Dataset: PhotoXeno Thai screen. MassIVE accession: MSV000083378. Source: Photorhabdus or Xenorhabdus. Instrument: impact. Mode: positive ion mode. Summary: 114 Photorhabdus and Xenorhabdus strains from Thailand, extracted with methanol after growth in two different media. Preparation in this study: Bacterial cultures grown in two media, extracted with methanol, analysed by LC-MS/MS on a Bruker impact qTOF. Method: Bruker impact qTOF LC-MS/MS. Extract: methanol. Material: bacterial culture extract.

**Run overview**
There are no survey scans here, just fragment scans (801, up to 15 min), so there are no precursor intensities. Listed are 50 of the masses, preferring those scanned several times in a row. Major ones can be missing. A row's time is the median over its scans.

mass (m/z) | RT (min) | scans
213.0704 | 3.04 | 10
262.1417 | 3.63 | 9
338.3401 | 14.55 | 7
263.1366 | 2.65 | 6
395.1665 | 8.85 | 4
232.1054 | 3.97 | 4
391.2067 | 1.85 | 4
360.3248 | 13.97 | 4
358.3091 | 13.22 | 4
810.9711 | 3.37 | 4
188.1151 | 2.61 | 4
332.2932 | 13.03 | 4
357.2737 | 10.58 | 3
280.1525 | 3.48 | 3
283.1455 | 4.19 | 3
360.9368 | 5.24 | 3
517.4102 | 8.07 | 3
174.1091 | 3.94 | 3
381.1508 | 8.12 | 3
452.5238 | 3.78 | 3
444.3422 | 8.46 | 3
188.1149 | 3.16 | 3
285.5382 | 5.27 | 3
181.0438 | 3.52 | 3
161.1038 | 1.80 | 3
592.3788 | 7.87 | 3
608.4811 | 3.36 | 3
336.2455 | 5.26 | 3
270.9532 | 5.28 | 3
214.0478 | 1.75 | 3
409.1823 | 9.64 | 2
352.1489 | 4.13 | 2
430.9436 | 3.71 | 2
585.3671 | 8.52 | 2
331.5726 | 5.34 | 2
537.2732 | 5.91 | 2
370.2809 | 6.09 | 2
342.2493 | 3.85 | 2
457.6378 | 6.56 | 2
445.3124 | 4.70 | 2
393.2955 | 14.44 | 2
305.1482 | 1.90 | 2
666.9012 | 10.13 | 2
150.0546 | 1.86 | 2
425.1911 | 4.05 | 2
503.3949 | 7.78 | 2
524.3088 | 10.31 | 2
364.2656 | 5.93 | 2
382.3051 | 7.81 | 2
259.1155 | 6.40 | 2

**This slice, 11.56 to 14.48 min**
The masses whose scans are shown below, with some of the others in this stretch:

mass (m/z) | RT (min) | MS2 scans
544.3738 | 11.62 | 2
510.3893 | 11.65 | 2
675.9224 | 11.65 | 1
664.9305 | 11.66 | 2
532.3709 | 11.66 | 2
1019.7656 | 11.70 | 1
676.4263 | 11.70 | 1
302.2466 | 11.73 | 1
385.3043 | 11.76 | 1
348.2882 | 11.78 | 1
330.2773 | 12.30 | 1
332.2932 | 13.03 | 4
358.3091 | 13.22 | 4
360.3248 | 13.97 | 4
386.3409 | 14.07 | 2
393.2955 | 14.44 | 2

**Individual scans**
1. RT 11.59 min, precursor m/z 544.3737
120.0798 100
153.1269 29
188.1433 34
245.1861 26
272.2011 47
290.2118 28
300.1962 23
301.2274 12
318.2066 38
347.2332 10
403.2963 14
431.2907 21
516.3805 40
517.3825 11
Fragments with one fitting formula: 153.1269 C10H17O+, 120.0798 C8H10N+. Possible markers: 120.0798 (phenylalanine immonium).

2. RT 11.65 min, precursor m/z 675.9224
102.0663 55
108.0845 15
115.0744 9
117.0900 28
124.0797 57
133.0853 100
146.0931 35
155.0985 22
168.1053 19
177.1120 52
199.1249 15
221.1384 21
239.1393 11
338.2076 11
Fragments with one fitting formula: 133.0853 C6H13O3+, 115.0744 C6H11O2+. Possible markers: 133.0853 (polyethylene glycol unit).

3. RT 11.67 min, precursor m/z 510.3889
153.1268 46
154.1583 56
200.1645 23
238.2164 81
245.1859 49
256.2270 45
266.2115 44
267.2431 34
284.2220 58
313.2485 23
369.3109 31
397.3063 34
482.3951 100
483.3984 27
Best ion formula, uncertain: C28H52N3O5+. Another ion of the same compound would help confirm this.

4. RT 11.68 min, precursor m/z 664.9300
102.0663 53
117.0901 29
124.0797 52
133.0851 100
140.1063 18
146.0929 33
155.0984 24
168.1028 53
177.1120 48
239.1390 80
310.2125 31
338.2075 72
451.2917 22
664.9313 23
Fragments with one fitting formula: 140.1063 C8H14NO+, 133.0851 C6H13O3+, 117.0901 C6H13O2+. Possible markers: 133.0851 (polyethylene glycol unit).

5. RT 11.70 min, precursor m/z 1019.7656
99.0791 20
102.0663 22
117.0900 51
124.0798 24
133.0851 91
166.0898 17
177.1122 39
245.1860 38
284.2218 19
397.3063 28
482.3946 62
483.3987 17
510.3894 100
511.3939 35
C56H103N6O10+; most likely C28H51N3O5 as [2M+H]+. No structure assigned. Another ion of the same compound would help confirm this.
Fragment ions:
m/z 99.0791 C6H11O+
m/z 117.0900 C6H13O2+
m/z 245.1860 C15H23N3+•
m/z 284.2218 C19H28N2+•
m/z 397.3063 C27H41O2+
m/z 482.3946 C32H52NO2+
m/z 510.3894 C33H52NO3+

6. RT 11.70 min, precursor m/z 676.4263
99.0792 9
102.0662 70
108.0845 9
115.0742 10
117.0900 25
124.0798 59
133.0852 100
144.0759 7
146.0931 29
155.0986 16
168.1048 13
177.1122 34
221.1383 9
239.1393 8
Fragments with one fitting formula: 133.0852 C6H13O3+, 117.0900 C6H13O2+. Possible markers: 133.0852 (polyethylene glycol unit).

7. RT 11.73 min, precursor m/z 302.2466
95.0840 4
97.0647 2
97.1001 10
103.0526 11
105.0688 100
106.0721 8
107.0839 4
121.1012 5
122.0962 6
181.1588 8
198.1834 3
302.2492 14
The ion is C20H32NO+. Class: Fatty Acyls.
Fragment ions:
m/z 97.1001 C7H13+
m/z 103.0526 C8H7+
m/z 105.0688 C8H9+
m/z 122.0962 C8H12N+

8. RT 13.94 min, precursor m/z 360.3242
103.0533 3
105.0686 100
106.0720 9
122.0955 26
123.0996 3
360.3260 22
Likely C16 0 N-Acyl 2-phenylethylamine, CCCCCCCCCCCCCCCC(=O)NCCc1ccccc1 or a close isomer (C24H41NO, [M+H]+). Class: Fatty Acyls.
Fragment ions:
m/z 105.0686 C8H9+
m/z 122.0955 C8H12N+
m/z 360.3260 C24H42NO+ precursor

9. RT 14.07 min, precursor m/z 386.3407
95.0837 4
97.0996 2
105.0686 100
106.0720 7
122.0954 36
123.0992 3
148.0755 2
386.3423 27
Tentatively the lipid FA 18:1 amide of phenethylamine (C26H43NO, [M+H]+).
Fragment ions:
m/z 105.0686 C8H9+
m/z 122.0954 C8H12N+
m/z 386.3423 C26H44NO+ precursor

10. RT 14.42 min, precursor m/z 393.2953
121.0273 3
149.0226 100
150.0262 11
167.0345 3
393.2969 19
C22H42NaO4+; most likely C22H42O4 as [M+Na]+. No structure assigned.

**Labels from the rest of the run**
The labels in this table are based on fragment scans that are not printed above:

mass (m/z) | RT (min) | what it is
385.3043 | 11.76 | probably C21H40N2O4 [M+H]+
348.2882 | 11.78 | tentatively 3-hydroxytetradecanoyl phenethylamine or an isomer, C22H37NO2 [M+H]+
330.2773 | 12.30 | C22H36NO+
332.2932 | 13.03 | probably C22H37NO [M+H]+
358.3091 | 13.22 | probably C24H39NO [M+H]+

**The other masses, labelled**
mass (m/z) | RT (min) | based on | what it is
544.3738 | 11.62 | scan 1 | not assigned
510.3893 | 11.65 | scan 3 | tentatively C28H52N3O5+
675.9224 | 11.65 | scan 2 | not assigned
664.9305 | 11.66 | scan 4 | not assigned
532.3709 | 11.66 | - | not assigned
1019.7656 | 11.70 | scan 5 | probably C28H51N3O5 [2M+H]+
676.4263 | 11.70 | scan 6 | not assigned
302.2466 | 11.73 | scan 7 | C20H32NO+
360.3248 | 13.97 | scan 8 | likely C16 0 N-Acyl 2-phenylethylamine or an isomer, C24H41NO [M+H]+
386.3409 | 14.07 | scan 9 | tentatively FA 18:1 amide of phenethylamine, C26H43NO [M+H]+
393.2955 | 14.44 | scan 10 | probably C22H42O4 [M+Na]+